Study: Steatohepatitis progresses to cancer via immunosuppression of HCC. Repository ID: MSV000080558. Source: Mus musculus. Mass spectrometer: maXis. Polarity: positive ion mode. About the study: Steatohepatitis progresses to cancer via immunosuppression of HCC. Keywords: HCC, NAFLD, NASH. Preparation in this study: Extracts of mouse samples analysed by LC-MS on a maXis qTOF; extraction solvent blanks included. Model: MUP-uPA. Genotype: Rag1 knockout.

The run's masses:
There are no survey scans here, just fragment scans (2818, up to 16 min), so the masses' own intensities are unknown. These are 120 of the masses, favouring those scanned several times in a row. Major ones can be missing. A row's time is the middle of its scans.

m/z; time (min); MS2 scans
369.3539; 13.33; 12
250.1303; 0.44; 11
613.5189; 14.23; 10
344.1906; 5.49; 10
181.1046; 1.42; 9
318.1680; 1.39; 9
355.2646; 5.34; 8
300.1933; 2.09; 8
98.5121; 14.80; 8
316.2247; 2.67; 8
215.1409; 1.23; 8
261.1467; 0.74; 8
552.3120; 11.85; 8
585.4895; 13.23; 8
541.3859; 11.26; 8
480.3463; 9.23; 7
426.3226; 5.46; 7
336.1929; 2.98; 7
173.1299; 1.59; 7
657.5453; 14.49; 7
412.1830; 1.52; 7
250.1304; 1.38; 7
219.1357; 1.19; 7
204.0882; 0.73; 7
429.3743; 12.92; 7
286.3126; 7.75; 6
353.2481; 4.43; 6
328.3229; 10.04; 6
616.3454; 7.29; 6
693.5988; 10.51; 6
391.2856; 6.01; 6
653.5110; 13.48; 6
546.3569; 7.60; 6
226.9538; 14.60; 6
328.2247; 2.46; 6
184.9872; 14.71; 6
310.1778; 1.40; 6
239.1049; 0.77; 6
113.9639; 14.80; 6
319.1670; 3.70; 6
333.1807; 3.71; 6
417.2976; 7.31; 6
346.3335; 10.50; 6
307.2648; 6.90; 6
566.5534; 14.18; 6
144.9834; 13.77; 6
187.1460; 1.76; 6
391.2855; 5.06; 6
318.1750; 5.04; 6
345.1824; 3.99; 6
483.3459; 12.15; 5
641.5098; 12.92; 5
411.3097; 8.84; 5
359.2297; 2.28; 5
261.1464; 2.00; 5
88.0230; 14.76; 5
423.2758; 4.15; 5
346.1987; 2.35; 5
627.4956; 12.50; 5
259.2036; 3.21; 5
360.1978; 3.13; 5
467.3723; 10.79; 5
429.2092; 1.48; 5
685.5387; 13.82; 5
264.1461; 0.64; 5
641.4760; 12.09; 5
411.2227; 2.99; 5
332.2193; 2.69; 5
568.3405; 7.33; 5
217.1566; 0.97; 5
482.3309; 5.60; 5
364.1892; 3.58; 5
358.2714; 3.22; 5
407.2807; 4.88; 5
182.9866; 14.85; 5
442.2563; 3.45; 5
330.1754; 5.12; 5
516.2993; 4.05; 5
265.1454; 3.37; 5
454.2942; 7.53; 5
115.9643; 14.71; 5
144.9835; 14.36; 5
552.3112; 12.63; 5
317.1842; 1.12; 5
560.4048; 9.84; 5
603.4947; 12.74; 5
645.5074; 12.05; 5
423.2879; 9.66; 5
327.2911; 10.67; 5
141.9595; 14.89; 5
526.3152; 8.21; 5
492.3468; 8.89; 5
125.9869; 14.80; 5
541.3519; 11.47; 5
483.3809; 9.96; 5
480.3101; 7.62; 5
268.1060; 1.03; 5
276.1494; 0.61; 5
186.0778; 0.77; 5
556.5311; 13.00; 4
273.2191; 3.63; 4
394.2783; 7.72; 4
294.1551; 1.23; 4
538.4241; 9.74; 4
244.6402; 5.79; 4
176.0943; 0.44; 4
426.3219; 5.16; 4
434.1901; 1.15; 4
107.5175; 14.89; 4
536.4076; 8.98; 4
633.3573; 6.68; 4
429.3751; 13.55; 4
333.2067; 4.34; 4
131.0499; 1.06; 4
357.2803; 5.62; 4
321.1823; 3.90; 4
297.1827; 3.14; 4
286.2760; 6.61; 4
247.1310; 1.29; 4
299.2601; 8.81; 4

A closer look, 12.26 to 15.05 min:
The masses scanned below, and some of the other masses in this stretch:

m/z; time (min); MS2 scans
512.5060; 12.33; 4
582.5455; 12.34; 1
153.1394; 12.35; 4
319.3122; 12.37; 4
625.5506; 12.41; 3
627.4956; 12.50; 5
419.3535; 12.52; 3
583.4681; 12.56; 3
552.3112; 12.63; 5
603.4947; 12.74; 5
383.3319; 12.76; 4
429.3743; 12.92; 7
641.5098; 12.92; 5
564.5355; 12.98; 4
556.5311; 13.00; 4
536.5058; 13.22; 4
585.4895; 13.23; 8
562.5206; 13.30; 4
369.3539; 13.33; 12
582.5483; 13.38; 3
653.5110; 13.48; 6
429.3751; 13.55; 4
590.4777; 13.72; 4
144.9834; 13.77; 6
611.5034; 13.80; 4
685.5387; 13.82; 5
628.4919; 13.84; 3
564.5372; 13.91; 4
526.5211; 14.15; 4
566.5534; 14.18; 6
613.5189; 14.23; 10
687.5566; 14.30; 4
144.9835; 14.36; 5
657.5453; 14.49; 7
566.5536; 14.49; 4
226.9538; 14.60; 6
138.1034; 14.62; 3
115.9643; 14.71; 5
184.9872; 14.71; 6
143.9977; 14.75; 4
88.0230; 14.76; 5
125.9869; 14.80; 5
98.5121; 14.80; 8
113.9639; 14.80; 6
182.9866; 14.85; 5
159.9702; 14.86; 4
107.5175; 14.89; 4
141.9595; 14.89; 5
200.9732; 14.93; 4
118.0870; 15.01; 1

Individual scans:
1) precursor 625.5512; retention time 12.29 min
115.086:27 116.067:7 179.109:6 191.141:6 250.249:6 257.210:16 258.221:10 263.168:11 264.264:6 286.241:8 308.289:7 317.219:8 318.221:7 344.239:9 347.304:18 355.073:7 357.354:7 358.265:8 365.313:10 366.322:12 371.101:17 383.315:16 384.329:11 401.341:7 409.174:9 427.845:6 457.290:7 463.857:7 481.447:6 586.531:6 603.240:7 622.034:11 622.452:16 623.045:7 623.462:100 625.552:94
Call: The ion is C37H73N2O5+. This scan alone may not settle the call.

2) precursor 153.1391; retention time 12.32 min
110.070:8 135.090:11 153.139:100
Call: Tentative composition C9H17N2+. This scan alone may not settle the call.

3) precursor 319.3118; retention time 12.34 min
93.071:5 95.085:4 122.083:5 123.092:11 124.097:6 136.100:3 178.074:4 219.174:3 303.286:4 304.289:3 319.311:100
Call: Tentative composition C21H39N2+.
Structure candidates for C21H38N2 [M+H]+, most likely first: 17% C=CC=CN=CN(C=C)C(C)(CCCCCC)CCCCCC; 5% 4-methyl-1-N,3-N-bis(5-methylhexan-2-yl)benzene-1,3-diamine, Cc1ccc(NC(C)CCC(C)C)cc1NC(C)CCC(C)C; 4% C=CC=NC=CN(C=C)C(C)(CCCCCC)CCCCCC; 74% other
Peak formulas, by exact mass: 319.311 precursor; 123.092 C7H11N2+ (loss of C14H28); 95.085 C7H11+; 93.071 C7H9+

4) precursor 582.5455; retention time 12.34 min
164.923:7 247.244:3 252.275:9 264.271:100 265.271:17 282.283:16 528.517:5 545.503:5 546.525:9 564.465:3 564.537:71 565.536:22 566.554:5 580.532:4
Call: Likely formula C36H71NO4 ([M+H]+, ion C36H72NO4+).
Peak formulas, by exact mass: 564.537 C36H70NO3+ (loss of H2O); 546.525 C36H68NO2+ (loss of 2 H2O); 528.517 C36H66NO+ (loss of 3 H2O); 282.283 C18H36NO+; 264.271 C18H34N+

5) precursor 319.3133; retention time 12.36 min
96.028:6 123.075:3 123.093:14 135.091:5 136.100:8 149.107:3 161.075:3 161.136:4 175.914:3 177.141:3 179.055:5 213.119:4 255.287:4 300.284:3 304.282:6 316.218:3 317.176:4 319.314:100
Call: Tentative composition C21H39N2+. This scan alone may not settle the call.

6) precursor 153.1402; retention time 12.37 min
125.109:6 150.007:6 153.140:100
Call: Tentative composition C9H17N2+. This scan alone may not settle the call.
Peak formulas, by exact mass: 153.140 precursor; 125.109 C7H13N2+ (loss of C2H4)

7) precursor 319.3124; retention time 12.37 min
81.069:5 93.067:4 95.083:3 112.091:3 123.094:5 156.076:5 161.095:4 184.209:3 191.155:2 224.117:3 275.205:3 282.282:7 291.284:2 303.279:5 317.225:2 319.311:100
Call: Tentative composition C21H39N2+. This scan alone may not settle the call.

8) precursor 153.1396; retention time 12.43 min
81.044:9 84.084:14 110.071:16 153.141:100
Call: Tentative composition C9H17N2+. This scan alone may not settle the call.

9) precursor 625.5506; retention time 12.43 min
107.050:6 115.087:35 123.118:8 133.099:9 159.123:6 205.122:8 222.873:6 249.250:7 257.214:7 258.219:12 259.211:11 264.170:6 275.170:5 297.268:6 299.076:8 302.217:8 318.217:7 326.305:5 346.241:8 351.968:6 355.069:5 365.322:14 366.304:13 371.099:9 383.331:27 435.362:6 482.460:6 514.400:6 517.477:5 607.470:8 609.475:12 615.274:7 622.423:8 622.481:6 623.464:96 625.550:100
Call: The ion is C37H73N2O5+. This scan alone may not settle the call.

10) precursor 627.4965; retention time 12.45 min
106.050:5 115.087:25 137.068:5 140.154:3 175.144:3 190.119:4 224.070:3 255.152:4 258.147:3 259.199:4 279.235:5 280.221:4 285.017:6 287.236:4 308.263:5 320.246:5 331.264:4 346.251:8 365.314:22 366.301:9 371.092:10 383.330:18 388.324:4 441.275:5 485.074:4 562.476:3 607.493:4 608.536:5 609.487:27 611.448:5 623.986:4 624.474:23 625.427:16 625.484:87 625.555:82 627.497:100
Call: Tentative composition C40H67O5+. This scan alone may not settle the call.

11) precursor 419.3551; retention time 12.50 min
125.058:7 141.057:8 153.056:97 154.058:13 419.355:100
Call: Tentative composition C27H47O3+. This scan alone may not settle the call.
Peak formulas, by exact mass: 419.355 precursor; 153.056 C8H9O3+

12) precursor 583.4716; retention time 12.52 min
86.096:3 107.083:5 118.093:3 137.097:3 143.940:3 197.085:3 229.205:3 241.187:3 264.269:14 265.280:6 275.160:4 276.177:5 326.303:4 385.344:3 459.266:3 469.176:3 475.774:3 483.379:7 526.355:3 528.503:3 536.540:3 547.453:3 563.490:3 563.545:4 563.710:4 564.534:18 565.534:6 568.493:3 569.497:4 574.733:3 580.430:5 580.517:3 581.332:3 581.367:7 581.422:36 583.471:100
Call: Tentative composition C36H64NaO4+. Another ion of the same compound would help confirm this.

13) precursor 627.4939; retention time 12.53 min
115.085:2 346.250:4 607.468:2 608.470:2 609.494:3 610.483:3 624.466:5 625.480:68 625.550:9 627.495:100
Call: Tentative composition C40H65O5+. The selected precursor is its M+2 isotope peak.

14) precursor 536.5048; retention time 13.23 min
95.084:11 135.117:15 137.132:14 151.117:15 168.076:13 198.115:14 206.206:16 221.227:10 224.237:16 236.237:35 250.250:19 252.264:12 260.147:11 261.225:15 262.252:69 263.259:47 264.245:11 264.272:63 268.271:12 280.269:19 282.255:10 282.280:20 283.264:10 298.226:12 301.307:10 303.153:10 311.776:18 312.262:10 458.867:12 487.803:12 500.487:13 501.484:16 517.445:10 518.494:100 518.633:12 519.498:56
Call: Fragments are those of a ceramide. Mass fits Cer 34:2;O2, C34H65NO3, as [M+H]+. Only the total of carbons and double bonds is known.
Peak formulas, by exact mass: 518.494 C34H64NO2+ (loss of H2O); 500.487 C34H62NO+ (loss of 2 H2O); 283.264 C18H35O2+; 282.280 C18H36NO+; 264.272 C18H34N+; 262.252 C18H32N+; 261.225 C18H29O+; 236.237 C16H30N+; 224.237 C15H30N+; 221.227 C16H29+; 198.115 C10H16NO3+; 137.132 C10H17+; 135.117 C10H15+

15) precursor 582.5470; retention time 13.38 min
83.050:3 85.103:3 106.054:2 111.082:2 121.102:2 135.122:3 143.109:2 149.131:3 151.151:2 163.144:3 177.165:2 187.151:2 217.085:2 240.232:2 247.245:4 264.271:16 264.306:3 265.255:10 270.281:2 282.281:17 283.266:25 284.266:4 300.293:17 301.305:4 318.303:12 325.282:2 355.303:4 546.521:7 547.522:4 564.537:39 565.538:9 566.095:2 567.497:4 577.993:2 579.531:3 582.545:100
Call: The ion is C36H72NO4+. Likely class: Sphingolipids.
Peak formulas, by exact mass: 582.545 precursor; 564.537 C36H70NO3+ (loss of H2O); 318.303 C18H40NO3+; 300.293 C18H38NO2+; 283.266 C18H35O2+; 282.281 C18H36NO+; 270.281 C17H36NO+; 265.255 C18H33O+; 264.271 C18H34N+; 247.245 C18H31+; 240.232 C15H30NO+; 177.165 C13H21+; 143.109 C8H15O2+; 121.102 C9H13+; 111.082 C7H11O+; 83.050 C5H7O+

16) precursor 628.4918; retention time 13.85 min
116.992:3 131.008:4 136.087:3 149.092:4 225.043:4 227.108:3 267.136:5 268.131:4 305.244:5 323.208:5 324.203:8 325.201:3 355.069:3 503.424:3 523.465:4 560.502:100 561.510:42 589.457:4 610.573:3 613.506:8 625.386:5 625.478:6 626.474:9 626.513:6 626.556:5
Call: Tentative composition C37H67NNaO5+. Another ion of the same compound would help confirm this.
Peak formulas, by exact mass: 305.244 C18H34NaO2+

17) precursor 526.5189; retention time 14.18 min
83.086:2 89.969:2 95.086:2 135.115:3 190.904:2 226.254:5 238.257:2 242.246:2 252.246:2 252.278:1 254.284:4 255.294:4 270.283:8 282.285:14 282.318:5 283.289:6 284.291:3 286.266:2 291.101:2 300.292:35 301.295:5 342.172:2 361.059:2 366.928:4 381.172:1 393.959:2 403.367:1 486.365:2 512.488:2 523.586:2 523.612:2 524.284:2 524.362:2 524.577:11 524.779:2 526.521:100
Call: Tentative composition C33H68NO3+. This scan alone may not settle the call.
Peak formulas, by exact mass: 526.521 precursor; 300.292 C18H38NO2+; 282.318 C19H40N+; 270.283 C17H36NO+; 254.284 C17H36N+; 242.246 C15H32NO+; 238.257 C16H32N+; 226.254 C15H32N+; 95.086 C7H11+; 83.086 C6H11+

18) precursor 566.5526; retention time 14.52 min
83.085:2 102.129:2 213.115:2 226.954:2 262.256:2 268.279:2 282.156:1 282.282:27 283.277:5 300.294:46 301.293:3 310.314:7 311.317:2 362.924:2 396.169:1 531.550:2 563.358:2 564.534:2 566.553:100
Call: The ion is C36H72NO3+.
Peak formulas, by exact mass: 566.553 precursor; 310.314 C20H40NO+; 301.293 C22H37+; 300.294 C18H38NO2+; 282.282 C18H36NO+; 83.085 C6H11+

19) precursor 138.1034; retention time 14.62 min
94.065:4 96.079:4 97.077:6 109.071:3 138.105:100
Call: The ion is C7H12N3+.
Peak formulas, by exact mass: 138.105 precursor; 97.077 C5H9N2+ (loss of C2H3N); 94.065 C6H8N+ (loss of CH4N2)

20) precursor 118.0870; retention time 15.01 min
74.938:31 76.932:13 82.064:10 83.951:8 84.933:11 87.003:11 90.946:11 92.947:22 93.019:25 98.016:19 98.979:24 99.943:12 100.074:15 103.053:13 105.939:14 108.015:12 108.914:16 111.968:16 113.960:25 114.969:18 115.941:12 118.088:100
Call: Tentative composition C5H12NO2+. Another ion of the same compound would help confirm this.

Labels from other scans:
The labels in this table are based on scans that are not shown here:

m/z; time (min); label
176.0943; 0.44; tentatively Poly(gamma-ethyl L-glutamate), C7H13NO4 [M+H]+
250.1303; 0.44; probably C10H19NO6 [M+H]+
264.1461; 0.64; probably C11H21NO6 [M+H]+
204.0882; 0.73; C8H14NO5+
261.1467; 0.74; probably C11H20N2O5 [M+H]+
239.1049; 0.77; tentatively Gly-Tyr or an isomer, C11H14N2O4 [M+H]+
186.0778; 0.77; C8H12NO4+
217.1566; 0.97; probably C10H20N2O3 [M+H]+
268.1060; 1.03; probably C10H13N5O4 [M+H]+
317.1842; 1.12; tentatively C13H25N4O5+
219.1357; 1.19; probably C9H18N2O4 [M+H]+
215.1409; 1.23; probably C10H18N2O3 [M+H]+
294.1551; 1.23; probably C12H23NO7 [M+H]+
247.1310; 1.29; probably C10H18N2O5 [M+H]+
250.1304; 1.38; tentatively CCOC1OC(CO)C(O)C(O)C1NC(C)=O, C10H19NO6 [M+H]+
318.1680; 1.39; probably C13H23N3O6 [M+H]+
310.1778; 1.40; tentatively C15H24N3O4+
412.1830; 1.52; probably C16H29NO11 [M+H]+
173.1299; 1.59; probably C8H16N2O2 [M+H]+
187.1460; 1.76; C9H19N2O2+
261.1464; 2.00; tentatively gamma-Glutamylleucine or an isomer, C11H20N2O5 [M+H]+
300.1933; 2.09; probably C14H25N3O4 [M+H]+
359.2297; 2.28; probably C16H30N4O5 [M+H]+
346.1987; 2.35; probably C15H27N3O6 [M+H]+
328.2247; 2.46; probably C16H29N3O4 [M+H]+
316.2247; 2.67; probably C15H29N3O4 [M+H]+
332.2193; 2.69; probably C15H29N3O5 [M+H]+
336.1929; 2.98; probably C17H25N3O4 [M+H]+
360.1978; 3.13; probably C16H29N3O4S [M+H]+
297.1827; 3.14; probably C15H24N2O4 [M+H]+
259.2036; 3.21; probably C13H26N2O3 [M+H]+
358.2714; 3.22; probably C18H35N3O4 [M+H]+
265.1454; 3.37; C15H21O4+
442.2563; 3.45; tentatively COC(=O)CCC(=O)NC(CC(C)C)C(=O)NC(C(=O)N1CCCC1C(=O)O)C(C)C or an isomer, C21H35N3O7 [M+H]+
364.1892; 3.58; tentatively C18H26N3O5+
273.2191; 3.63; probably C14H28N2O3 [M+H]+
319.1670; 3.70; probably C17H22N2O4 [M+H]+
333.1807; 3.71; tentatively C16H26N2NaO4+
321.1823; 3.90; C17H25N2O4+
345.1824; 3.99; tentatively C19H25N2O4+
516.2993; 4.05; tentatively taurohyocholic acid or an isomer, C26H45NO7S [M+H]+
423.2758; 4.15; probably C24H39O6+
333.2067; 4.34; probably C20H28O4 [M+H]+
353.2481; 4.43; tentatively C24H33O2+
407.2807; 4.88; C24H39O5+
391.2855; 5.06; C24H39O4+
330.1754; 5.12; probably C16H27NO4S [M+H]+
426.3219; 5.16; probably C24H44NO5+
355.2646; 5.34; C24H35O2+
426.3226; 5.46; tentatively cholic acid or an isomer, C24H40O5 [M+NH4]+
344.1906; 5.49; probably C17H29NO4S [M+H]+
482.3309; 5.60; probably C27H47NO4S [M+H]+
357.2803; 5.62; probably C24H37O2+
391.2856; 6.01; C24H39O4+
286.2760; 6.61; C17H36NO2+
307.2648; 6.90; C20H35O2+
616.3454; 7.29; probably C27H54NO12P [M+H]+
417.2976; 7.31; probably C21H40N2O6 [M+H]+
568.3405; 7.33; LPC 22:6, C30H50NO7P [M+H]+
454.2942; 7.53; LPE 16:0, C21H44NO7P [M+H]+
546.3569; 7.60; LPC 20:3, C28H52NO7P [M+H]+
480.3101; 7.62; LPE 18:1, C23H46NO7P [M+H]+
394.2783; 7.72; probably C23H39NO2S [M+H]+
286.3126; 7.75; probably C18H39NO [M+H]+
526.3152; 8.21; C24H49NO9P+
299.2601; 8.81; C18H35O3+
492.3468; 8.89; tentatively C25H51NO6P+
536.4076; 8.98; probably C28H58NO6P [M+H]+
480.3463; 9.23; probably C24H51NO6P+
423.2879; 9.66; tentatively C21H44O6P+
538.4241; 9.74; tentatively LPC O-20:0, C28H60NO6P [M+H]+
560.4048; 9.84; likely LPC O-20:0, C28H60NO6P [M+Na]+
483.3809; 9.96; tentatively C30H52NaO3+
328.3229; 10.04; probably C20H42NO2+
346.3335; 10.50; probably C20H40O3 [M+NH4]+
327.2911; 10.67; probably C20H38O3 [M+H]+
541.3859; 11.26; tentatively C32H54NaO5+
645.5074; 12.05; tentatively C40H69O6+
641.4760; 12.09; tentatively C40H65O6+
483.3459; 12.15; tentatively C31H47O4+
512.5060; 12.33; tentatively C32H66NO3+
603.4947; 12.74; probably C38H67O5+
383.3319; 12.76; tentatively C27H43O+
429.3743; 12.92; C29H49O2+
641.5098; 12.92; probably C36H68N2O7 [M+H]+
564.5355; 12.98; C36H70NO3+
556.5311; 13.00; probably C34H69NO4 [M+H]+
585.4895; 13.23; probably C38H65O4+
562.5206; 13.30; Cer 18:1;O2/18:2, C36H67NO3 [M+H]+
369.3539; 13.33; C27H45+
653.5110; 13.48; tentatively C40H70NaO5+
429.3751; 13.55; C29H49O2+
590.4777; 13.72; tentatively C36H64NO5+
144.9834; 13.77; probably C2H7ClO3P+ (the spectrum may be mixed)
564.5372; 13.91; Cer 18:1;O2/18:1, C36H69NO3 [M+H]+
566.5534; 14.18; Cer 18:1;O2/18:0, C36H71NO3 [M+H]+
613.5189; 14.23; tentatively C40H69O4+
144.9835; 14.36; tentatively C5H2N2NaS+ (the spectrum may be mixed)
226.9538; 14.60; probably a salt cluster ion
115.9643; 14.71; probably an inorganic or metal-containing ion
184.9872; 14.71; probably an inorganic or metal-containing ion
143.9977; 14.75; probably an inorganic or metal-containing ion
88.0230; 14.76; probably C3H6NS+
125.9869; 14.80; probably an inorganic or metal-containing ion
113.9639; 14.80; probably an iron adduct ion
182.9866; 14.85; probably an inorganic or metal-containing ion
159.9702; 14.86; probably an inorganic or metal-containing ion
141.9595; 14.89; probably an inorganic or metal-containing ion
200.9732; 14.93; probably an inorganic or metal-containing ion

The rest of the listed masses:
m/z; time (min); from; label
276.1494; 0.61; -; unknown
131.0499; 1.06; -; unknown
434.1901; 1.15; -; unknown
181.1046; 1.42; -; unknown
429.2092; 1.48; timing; probably [M+NH4]+ of the molecule that gives 412.1830 (C16H29NO11)
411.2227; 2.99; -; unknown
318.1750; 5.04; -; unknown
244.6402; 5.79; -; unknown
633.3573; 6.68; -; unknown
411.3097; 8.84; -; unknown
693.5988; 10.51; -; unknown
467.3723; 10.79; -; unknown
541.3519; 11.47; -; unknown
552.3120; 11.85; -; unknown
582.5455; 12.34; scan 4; probably C36H71NO4 [M+H]+
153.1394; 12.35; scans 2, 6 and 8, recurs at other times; tentatively C9H17N2+ (perhaps background, or a peak's tail)
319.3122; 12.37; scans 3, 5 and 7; tentatively C21H39N2+
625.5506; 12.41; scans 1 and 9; probably C37H73N2O5+
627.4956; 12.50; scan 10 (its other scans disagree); tentatively C40H67O5+
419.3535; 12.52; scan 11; tentatively C27H47O3+
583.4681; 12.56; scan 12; tentatively C36H64NaO4+
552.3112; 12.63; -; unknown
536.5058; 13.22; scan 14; Cer 34:2;O2, C34H65NO3 [M+H]+
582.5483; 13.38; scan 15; C36H72NO4+
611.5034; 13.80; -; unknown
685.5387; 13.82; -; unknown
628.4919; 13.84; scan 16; tentatively C37H67NNaO5+
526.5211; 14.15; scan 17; tentatively C33H68NO3+
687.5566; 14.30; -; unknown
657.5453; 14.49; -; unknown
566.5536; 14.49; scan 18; C36H72NO3+
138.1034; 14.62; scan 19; C7H12N3+
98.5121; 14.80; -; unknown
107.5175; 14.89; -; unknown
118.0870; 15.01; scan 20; tentatively C5H12NO2+

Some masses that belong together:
- At 1.52 min, 2 masses probably come from one molecule, C16H29NO11: 412.1830 [M+H]+ and 429.2092 [M+NH4]+.